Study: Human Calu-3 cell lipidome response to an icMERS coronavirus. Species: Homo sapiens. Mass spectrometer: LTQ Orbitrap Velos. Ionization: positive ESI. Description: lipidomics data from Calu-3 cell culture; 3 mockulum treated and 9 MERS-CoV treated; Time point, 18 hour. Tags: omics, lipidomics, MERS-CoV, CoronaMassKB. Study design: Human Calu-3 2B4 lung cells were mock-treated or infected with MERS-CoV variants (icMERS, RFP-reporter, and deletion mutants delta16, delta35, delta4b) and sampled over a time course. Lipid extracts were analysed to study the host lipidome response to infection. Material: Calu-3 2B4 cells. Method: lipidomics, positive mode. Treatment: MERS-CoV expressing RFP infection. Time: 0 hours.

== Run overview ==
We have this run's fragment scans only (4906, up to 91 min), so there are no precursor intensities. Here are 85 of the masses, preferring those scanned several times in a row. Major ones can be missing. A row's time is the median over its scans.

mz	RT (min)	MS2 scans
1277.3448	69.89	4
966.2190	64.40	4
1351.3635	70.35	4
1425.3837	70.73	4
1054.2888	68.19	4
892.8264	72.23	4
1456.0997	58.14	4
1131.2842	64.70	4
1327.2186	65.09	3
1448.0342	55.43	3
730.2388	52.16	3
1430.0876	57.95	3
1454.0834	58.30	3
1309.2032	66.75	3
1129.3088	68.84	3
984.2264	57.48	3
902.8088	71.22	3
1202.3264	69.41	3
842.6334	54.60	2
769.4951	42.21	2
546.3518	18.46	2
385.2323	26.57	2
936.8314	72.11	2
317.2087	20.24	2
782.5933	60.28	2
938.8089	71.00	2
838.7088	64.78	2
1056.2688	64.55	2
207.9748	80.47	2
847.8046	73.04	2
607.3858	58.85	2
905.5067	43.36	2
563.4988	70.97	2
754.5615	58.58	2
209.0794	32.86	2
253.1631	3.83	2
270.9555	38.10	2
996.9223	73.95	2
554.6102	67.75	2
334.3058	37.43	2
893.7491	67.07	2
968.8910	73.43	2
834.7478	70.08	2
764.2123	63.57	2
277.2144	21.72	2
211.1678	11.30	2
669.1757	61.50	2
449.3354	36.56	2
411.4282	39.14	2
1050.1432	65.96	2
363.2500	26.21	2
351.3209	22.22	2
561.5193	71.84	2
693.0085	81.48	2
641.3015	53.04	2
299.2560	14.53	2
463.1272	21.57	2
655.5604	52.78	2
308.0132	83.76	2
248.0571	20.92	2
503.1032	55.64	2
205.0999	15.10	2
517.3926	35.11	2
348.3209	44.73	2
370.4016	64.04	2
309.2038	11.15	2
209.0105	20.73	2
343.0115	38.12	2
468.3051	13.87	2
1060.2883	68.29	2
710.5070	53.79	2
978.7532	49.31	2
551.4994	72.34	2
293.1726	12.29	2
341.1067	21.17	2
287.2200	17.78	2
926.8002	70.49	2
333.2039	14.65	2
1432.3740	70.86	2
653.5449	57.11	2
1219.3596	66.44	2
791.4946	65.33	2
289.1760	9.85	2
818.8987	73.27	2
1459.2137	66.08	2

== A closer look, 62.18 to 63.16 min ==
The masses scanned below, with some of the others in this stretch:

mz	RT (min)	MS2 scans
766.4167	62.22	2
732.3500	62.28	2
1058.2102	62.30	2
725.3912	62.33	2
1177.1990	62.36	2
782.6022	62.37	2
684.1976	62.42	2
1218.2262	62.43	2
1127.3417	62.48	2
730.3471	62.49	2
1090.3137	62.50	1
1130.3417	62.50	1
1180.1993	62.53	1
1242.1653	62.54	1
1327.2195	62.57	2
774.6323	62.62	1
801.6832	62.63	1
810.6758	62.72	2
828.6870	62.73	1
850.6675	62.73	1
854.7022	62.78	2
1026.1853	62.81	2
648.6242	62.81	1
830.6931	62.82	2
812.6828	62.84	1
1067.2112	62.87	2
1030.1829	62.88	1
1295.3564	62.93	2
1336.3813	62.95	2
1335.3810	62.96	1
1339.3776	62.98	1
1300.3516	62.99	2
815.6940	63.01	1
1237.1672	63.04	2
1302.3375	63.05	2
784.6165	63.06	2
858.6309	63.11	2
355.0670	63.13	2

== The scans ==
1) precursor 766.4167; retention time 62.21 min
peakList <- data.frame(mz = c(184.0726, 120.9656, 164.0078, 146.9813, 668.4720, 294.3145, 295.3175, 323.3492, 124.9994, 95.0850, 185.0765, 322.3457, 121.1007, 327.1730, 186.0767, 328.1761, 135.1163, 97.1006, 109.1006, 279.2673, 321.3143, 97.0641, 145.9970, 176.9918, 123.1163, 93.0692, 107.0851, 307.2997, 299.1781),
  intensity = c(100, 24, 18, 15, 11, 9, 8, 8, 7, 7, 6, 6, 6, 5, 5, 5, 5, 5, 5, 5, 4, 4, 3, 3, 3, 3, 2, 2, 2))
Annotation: By mass alone: 121.1007 C9H13+, 95.0850 C7H11+. No formula scored well. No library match.

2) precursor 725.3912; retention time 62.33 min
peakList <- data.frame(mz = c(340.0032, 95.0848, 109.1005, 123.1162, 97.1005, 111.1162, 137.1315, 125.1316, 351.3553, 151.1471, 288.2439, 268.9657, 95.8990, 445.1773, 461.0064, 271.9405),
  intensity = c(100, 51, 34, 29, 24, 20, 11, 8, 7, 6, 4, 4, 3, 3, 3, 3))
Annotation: By mass alone: 151.1471 C11H19+, 137.1315 C10H17+, 125.1316 C9H17+, 123.1162 C9H15+, 111.1162 C8H15+, 109.1005 C8H13+, 97.1005 C7H13+, 95.0848 C7H11+. No formula scored well. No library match.

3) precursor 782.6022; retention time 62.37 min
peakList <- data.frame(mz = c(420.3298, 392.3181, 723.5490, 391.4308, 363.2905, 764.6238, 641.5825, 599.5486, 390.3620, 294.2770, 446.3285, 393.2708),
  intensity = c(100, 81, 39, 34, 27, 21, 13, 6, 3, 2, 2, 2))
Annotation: Ion formula C45H85NO7P+; adduct and structure open. A better scan would help confirm this.

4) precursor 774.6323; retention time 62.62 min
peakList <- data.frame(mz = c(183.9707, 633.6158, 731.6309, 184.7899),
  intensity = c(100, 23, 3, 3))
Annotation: Ion formula probably C44H89NO7P+. Some main peaks are unassigned, so the spectrum may be mixed.

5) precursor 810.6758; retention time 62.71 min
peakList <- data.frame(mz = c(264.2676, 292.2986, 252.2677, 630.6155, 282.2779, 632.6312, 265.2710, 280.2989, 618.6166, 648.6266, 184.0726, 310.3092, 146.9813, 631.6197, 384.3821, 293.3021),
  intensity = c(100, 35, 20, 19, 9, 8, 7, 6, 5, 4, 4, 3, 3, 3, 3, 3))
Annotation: hexosylceramide; HexCer 42:2;O2; C48H91NO8; [M+H]+.
Peak assignments: m/z 252.2677 C17H34N+; m/z 264.2676 C18H34N+; m/z 280.2989 C19H38N+; m/z 282.2779 C18H36NO+; m/z 292.2986 C20H38N+; m/z 618.6166 C41H80NO2+; m/z 630.6155 C42H80NO2+; m/z 632.6312 C42H82NO2+; m/z 648.6266 C42H82NO3+

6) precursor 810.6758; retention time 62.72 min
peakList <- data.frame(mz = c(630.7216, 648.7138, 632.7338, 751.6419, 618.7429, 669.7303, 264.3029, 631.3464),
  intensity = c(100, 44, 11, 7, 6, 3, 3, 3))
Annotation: Ion formula C48H92NO8+; adduct and structure open. A better scan would help confirm this. Some main peaks are unassigned, so the spectrum may be mixed.

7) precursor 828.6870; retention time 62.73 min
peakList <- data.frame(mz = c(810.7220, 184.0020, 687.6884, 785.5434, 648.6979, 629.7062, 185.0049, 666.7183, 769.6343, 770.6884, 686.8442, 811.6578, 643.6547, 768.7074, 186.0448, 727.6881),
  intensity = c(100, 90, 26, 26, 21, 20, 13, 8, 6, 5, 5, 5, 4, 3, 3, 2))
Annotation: Ion formula probably C48H94NO9+. A better scan would help confirm this.

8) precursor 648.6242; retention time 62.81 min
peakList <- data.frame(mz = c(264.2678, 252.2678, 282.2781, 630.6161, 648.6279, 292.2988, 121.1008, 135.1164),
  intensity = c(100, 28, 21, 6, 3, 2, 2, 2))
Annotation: Fragments are those of a ceramide. Mass fits Cer 18:1;O2/24:1, C42H81NO3, as [M+H]+.
Peak assignments: m/z 252.2678 C17H34N+; m/z 264.2678 C18H34N+; m/z 282.2781 C18H36NO+; m/z 630.6161 C42H80NO2+; m/z 648.6279 C42H82NO3+ precursor

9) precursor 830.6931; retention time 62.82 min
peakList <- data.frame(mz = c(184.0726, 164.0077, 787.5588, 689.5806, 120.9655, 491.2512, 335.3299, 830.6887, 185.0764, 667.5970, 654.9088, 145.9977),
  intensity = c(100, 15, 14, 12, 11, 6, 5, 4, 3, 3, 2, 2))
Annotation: [M+H]+ of PC O-40:1, C48H96NO7P (rule-based lipid annotation).
Peak assignments: m/z 184.0726 C5H15NO4P+; m/z 335.3299 C23H43O+; m/z 689.5806 C40H82O6P+; m/z 830.6887 C48H97NO7P+ precursor

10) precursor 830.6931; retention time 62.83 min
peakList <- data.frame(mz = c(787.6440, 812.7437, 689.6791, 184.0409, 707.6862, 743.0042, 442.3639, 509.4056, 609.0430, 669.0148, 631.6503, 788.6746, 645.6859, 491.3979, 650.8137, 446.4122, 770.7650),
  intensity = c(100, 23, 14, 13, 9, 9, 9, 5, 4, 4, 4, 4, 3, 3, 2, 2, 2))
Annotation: Ion formula probably C48H97NO7P+. (p = 0.55).
Peak assignments: m/z 689.6791 C46H89O3+; m/z 707.6862 C46H91O4+

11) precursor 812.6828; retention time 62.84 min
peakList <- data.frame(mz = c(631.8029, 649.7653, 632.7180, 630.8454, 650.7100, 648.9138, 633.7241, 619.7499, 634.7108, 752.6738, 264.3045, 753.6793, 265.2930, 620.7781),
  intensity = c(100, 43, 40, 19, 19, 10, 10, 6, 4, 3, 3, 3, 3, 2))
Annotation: Ion formula probably C48H95NO6P+. Another ion of the same compound would help confirm this. Some main peaks are unassigned, so the spectrum may be mixed.

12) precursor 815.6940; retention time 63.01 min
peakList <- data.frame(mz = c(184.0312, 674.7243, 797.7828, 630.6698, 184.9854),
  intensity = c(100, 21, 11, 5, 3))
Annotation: Ion formula probably C47H96N2O6P+. A better scan would help confirm this. (p = 0.85)

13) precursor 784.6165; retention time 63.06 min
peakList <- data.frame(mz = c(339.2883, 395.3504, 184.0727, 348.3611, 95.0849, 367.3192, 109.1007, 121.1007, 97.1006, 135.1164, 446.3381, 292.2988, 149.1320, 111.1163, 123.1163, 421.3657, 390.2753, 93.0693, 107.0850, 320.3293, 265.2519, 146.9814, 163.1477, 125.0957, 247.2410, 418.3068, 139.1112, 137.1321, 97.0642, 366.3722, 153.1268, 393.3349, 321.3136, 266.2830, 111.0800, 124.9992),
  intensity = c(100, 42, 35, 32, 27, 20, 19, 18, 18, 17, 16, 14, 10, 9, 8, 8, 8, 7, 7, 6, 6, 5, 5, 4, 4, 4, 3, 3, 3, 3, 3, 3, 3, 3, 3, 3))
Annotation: [M+H]+ of PE O-40:3, C45H86NO7P. (p = 0.98).
Peak assignments: m/z 93.0693 C7H9+; m/z 95.0849 C7H11+; m/z 97.1006 C7H13+; m/z 107.0850 C8H11+; m/z 109.1007 C8H13+; m/z 111.1163 C8H15+; m/z 121.1007 C9H13+; m/z 123.1163 C9H15+; m/z 125.0957 C8H13O+; m/z 135.1164 C10H15+; m/z 149.1320 C11H17+; m/z 163.1477 C12H19+; m/z 184.0727 C5H15NO4P+; m/z 247.2410 C18H31+; m/z 265.2519 C18H33O+; m/z 292.2988 C20H38N+; m/z 320.3293 C22H42N+; m/z 339.2883 C21H39O3+; m/z 348.3611 C24H46N+; m/z 367.3192 C23H43O3+; m/z 390.2753 C20H41NO4P+; m/z 395.3504 C25H47O3+; m/z 421.3657 C27H49O3+; m/z 446.3381 C24H49NO4P+

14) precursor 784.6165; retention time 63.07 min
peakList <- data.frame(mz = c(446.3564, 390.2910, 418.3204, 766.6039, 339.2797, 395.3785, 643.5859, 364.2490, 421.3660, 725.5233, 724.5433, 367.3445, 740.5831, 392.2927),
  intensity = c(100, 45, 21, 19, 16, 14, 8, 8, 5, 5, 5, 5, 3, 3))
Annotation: Ion formula probably C45H87NO7P+.

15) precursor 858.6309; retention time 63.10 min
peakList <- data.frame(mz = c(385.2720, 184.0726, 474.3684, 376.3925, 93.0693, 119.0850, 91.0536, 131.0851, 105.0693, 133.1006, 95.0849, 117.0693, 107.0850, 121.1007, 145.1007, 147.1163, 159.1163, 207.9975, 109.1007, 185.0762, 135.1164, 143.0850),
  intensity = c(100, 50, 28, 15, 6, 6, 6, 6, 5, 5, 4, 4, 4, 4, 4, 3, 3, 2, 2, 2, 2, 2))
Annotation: Ion formula C51H89NO7P+; adduct and structure open. (p = 0.98). Likely class: Glycerophospholipids.
Peak assignments: m/z 91.0536 C7H7+; m/z 93.0693 C7H9+; m/z 95.0849 C7H11+; m/z 105.0693 C8H9+; m/z 117.0693 C9H9+; m/z 119.0850 C9H11+; m/z 131.0851 C10H11+; m/z 133.1006 C10H13+; m/z 184.0726 C5H15NO4P+; m/z 376.3925 C26H50N+; m/z 385.2720 C25H37O3+; m/z 474.3684 C26H53NO4P+

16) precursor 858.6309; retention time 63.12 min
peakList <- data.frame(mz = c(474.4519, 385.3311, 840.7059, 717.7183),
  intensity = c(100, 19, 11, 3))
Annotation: Tentatively the lipid PE 46:6 (C51H90NO8P, [M+H-H2O]+). (p = 0.51).
Peak assignments: m/z 385.3311 C23H45O4+; m/z 474.4519 C28H60NO4+

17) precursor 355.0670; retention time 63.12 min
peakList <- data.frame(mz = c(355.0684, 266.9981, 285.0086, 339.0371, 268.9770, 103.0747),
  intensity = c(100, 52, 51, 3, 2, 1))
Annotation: Reads as siloxane background ion. (p = 0.95)

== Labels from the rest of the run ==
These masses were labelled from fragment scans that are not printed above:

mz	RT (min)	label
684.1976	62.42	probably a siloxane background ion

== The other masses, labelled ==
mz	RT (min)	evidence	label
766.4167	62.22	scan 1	unknown
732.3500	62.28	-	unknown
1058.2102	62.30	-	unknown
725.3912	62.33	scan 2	unknown
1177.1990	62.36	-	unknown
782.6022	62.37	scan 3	probably C45H85NO7P+
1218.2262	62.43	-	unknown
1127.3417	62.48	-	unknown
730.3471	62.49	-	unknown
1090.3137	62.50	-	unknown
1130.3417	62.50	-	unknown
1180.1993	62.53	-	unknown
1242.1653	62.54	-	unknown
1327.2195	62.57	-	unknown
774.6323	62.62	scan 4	tentatively C44H89NO7P+ (the spectrum may be mixed)
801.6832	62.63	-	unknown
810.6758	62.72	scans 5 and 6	HexCer 42:2;O2, C48H91NO8 [M+H]+
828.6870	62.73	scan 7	tentatively C48H94NO9+
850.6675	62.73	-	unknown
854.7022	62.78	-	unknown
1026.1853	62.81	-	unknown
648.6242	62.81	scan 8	Cer 18:1;O2/24:1, C42H81NO3 [M+H]+
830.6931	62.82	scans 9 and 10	PC O-40:1, C48H96NO7P [M+H]+
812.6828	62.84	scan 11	tentatively C48H95NO6P+ (the spectrum may be mixed)
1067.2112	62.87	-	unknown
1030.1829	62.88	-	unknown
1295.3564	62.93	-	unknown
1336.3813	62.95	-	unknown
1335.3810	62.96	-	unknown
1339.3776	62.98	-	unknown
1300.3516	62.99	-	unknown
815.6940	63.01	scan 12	tentatively C47H96N2O6P+
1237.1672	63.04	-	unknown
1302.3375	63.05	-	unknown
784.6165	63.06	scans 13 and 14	PE O-40:3, C45H86NO7P [M+H]+
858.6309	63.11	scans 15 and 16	tentatively PE 46:6, C51H90NO8P [M+H-H2O]+
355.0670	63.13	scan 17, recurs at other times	probably a siloxane background ion (perhaps background, or a peak's tail)